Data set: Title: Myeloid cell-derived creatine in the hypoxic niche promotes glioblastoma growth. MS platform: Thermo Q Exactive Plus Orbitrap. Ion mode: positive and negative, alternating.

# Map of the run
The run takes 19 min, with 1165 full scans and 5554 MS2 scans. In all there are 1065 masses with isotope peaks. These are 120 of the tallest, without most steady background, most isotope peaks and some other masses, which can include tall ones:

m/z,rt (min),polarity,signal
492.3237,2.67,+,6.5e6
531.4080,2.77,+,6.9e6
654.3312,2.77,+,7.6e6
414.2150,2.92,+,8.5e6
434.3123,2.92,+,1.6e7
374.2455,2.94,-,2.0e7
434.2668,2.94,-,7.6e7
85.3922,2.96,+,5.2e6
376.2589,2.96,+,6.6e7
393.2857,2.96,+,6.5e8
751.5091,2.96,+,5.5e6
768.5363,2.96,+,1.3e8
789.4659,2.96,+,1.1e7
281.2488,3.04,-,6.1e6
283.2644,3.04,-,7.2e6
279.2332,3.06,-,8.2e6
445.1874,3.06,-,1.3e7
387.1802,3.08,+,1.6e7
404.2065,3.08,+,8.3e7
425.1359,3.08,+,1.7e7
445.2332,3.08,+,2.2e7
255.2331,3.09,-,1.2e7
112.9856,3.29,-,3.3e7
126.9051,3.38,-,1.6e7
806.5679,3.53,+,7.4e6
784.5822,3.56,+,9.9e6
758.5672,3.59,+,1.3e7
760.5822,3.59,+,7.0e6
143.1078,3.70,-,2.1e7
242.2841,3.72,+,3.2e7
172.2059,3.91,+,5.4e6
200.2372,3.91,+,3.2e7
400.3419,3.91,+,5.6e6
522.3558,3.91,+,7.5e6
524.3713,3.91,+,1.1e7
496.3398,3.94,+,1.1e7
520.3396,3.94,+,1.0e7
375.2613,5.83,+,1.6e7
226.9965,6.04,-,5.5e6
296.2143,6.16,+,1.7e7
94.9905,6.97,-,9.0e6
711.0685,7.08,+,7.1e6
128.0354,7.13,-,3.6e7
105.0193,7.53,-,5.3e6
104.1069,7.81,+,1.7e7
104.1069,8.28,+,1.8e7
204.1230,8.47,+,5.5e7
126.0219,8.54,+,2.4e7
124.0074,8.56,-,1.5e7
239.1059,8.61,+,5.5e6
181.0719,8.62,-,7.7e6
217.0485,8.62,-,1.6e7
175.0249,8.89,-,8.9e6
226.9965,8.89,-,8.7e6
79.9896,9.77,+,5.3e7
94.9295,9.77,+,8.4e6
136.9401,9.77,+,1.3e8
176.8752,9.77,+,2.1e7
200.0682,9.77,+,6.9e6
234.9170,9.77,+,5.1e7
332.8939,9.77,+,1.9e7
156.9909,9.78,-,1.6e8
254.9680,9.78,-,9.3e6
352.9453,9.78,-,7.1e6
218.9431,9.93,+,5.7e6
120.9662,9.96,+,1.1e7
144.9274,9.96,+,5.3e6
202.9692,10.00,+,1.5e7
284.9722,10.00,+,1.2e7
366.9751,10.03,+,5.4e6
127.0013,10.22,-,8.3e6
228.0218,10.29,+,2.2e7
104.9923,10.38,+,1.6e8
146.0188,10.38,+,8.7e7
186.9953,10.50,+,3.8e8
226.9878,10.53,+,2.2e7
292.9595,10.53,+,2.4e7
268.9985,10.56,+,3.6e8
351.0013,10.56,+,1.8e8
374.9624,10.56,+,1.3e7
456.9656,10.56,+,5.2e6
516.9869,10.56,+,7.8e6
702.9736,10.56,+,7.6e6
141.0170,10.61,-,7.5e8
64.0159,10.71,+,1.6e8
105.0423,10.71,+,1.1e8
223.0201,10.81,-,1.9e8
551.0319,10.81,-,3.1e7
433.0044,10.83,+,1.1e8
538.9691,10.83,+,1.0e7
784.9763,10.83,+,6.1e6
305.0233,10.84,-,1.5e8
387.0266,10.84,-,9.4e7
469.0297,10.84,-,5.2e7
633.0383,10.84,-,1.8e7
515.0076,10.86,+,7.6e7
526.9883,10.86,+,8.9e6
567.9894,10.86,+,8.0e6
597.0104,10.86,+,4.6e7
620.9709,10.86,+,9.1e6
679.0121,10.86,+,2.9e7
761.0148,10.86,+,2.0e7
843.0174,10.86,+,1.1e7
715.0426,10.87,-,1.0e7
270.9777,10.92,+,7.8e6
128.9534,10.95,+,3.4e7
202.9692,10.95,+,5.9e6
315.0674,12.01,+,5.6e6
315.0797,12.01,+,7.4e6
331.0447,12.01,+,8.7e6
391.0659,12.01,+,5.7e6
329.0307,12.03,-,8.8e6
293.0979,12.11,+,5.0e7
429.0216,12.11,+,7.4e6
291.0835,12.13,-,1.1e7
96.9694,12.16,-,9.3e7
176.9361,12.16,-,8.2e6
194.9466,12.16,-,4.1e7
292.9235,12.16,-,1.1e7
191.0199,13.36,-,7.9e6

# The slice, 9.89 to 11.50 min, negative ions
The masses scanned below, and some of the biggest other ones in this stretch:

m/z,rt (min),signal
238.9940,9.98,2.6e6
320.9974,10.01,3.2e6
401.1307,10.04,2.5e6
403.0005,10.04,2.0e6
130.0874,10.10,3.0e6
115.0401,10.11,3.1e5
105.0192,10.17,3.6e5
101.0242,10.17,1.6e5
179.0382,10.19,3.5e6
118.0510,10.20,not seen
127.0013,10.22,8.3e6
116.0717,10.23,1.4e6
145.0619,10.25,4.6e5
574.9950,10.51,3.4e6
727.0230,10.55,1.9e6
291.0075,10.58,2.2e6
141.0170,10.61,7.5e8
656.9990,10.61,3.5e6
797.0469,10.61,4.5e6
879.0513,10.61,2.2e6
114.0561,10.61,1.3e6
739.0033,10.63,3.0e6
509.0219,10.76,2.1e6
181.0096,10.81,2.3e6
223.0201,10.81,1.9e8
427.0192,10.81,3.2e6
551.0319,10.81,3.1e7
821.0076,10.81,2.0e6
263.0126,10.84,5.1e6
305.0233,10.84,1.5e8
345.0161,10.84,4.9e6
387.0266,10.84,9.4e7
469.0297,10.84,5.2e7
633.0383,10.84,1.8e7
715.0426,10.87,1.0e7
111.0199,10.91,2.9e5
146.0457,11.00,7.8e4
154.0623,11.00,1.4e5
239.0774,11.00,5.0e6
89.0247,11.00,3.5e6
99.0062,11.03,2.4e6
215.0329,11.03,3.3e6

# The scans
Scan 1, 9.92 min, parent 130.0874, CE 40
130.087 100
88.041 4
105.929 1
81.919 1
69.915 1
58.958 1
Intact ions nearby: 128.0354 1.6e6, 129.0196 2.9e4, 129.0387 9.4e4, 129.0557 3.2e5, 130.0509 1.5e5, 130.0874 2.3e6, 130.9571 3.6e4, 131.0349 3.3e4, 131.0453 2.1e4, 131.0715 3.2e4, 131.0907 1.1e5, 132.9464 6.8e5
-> The ion is C6H12NO2-.
Peak assignments: 130.087: C6H12NO2- precursor; 88.041: C3H6NO2-

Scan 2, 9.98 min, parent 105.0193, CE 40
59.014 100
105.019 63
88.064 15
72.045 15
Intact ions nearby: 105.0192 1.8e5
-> The ion is C3H5O4-.
Peak assignments: 105.019: C3H5O4- precursor; 59.014: C2H3O2-

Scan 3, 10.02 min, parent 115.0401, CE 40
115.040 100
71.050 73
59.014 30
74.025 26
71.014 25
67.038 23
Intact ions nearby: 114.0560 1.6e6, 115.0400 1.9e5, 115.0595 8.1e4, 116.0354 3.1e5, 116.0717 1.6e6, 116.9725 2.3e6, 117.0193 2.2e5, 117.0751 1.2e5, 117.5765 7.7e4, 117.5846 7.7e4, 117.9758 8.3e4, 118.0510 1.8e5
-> C5H7O3-; most likely C5H8O3 as [M-H]-. No structure assigned.
Chance of each structure for C5H8O3 [M-H]-: 5-oxopentanoate, O=CCCCC(=O)O 18%; not listed 82%
Peak assignments: 115.040: C5H7O3- precursor; 71.050: C4H7O-; 71.014: C3H3O2-; 59.014: C2H3O2-

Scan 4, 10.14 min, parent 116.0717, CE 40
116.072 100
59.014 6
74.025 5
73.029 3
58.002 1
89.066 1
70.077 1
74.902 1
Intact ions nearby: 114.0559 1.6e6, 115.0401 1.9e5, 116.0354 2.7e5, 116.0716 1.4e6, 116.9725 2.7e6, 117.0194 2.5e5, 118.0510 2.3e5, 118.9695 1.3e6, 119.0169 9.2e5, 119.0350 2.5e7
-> The ion is C5H10NO2-. Likely class: Carboxylic acids and derivatives.
Peak assignments: 116.072: C5H10NO2- precursor; 74.025: C2H4NO2-; 73.029: C3H5O2-; 59.014: C2H3O2-

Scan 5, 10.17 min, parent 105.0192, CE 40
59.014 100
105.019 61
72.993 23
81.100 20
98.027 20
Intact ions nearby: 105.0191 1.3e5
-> The ion is C3H5O4-. Likely class: Organooxygen compounds.
Peak assignments: 105.019: C3H5O4- precursor; 72.993: C2HO3-; 59.014: C2H3O2-

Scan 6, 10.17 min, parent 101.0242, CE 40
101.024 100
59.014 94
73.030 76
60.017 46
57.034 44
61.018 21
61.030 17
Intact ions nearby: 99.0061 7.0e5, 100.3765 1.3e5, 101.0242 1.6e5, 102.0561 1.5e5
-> The ion is C4H5O3-.
Peak assignments: 101.024: C4H5O3- precursor; 73.030: C3H5O2-; 59.014: C2H3O2-; 57.034: C3H5O-

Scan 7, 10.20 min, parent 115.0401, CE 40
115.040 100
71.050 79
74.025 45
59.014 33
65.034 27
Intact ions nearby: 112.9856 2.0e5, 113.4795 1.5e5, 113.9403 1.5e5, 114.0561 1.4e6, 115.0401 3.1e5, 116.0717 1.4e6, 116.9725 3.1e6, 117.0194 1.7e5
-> C5H7O3-; most likely C5H8O3 as [M-H]-. No structure assigned.
Chance of each structure for C5H8O3 [M-H]-: 5-oxopentanoate, O=CCCCC(=O)O 14%; 3-hydroxypent-3-enoic acid, CC=C(O)CC(=O)O 9%; 4-hydroxypent-2-enoic acid, CC(O)C=CC(=O)O 3%; not listed 74%
Peak assignments: 115.040: C5H7O3- precursor; 71.050: C4H7O-; 59.014: C2H3O2-

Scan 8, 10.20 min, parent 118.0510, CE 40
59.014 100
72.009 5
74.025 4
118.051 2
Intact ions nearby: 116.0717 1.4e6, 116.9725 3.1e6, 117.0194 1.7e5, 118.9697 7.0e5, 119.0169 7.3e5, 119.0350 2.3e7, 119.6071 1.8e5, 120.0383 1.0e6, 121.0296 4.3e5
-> C4H8NO3-; most likely C4H9NO3 as [M-H]-. No structure assigned.
Chance of each structure for C4H9NO3 [M-H]-: threonine, CC(O)C(N)C(=O)O 44%; N-hydroxy-N-(2-hydroxyethyl)acetamide, CC(=O)N(O)CCO 9%; .gamma.-Amino-.beta.-hydroxybutyric acid, NCC(O)CC(=O)O 8%; N-ethoxy-N-hydroxyacetamide, CCON(O)C(C)=O 8%; N-hydroxy-N-(1-hydroxyethyl)acetamide, CC(=O)N(O)C(C)O 5%; not listed 26%
Peak assignments: 118.051: C4H8NO3- precursor; 74.025: C2H4NO2-; 72.009: C2H2NO2-; 59.014: C2H3O2-

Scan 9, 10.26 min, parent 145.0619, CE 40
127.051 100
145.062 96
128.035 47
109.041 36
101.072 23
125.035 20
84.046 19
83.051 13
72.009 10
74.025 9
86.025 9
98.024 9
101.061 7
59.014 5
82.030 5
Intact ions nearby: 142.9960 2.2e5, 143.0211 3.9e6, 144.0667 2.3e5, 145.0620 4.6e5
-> Glutamine, C5H10N2O3, [M-H]-, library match (level 2). SMILES NC(=O)CCC(N)C(=O)O Ambiguous: Ala-gly (CC(N)C(=O)NCC(=O)O) fits too. (Organic acids and derivatives / Carboxylic acids and derivatives).
Peak assignments: 145.062: C5H9N2O3- precursor; 128.035: C5H6NO3-; 127.051: C5H7N2O2-; 109.041: C5H5N2O-; 101.072: C4H9N2O-; 98.024: C4H4NO2-; 84.046: C4H6NO-; 74.025: C2H4NO2-; 72.009: C2H2NO2-

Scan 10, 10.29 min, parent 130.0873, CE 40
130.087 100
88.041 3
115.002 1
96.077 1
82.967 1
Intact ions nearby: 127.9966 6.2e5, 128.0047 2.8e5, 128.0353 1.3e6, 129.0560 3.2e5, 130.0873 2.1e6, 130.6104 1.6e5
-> The ion is C6H12NO2-.
Peak assignments: 130.087: C6H12NO2- precursor; 88.041: C3H6NO2-

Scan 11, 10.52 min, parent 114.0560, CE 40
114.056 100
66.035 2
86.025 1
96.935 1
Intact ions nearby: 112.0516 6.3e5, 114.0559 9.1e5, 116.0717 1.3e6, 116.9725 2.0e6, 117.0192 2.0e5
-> C5H8NO2-; most likely C5H9NO2 as [M-H]-. No structure assigned.
Chance of each structure for C5H9NO2 [M-H]-: Pleurocybellaziridin, CC1(C)NC1C(=O)O 12%; N-Allylglycine, C=CCNCC(=O)O 3%; not listed 85%
Peak assignments: 114.056: C5H8NO2- precursor; 86.025: C3H4NO2-; 66.035: C4H4N-

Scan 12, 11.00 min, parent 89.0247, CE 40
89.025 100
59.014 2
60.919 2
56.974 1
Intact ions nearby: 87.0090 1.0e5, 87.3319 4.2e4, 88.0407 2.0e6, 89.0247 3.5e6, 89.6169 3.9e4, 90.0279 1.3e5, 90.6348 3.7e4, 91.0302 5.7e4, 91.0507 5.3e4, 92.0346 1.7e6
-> Best ion formula, uncertain: C3H5O3-.

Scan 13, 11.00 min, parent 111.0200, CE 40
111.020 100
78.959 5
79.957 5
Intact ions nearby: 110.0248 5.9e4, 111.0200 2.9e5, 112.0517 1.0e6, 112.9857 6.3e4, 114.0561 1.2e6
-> Best ion formula, uncertain: C4H3N2O2-. This scan alone may not settle the call.

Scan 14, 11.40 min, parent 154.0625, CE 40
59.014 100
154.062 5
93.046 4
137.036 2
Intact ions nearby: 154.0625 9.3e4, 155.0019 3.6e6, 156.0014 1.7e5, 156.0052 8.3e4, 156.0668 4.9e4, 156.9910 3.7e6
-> [M-H]- of C6H9N3O2: histidine, NC(Cc1c[nH]cn1)C(=O)O, or an isomer much like it. Likely class: Carboxylic acids and derivatives.
Chance of each structure for C6H9N3O2 [M-H]-: histidine, NC(Cc1c[nH]cn1)C(=O)O 48%; not listed 52%
Peak assignments: 154.062: C6H8N3O2- precursor; 93.046: C5H5N2-; 59.014: C2H3O2-

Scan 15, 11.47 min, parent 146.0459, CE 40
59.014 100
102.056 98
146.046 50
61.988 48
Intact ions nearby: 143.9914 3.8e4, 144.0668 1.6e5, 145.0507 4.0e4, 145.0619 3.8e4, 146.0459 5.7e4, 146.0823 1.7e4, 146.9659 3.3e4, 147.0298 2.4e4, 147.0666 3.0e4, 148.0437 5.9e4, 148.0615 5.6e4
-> The ion is C5H8NO4-.
Peak assignments: 146.046: C5H8NO4- precursor; 102.056: C4H8NO2-; 59.014: C2H3O2-

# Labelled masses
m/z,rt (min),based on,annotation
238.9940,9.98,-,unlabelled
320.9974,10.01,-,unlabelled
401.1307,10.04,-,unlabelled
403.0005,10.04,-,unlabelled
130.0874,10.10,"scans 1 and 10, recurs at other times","C6H12NO2- (perhaps background, or a peak's tail)"
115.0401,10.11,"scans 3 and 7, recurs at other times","probably C5H8O3 [M-H]- (perhaps background, or a peak's tail)"
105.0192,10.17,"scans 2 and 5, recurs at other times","C3H5O4- (perhaps background, or a peak's tail)"
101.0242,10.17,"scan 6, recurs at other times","C4H5O3- (perhaps background, or a peak's tail)"
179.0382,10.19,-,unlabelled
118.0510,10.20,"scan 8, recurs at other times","probably C4H9NO3 [M-H]- (not in the survey scan, so doubtful) (perhaps background, or a peak's tail)"
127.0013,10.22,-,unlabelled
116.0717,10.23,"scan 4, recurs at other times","C5H10NO2- (perhaps background, or a peak's tail)"
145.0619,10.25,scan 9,"putatively Glutamine or an isomer, C5H10N2O3 [M-H]-"
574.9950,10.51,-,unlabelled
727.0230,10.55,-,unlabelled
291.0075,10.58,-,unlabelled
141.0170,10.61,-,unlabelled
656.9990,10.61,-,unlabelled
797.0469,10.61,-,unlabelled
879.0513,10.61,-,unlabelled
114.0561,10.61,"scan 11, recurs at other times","probably C5H9NO2 [M-H]- (perhaps background, or a peak's tail)"
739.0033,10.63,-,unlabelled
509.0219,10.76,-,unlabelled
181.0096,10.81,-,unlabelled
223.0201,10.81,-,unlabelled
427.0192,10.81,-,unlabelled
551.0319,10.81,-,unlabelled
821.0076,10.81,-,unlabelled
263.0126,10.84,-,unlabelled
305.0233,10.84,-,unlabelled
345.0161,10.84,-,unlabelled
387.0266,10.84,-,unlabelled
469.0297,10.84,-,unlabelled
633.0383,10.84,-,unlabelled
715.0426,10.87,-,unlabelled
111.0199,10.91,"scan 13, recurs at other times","tentatively C4H3N2O2- (perhaps background, or a peak's tail)"
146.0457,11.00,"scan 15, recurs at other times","C5H8NO4- (perhaps background, or a peak's tail)"
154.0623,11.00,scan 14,"histidine or an isomer, C6H9N3O2 [M-H]-"
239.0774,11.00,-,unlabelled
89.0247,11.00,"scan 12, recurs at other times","tentatively C3H5O3- (perhaps background, or a peak's tail)"
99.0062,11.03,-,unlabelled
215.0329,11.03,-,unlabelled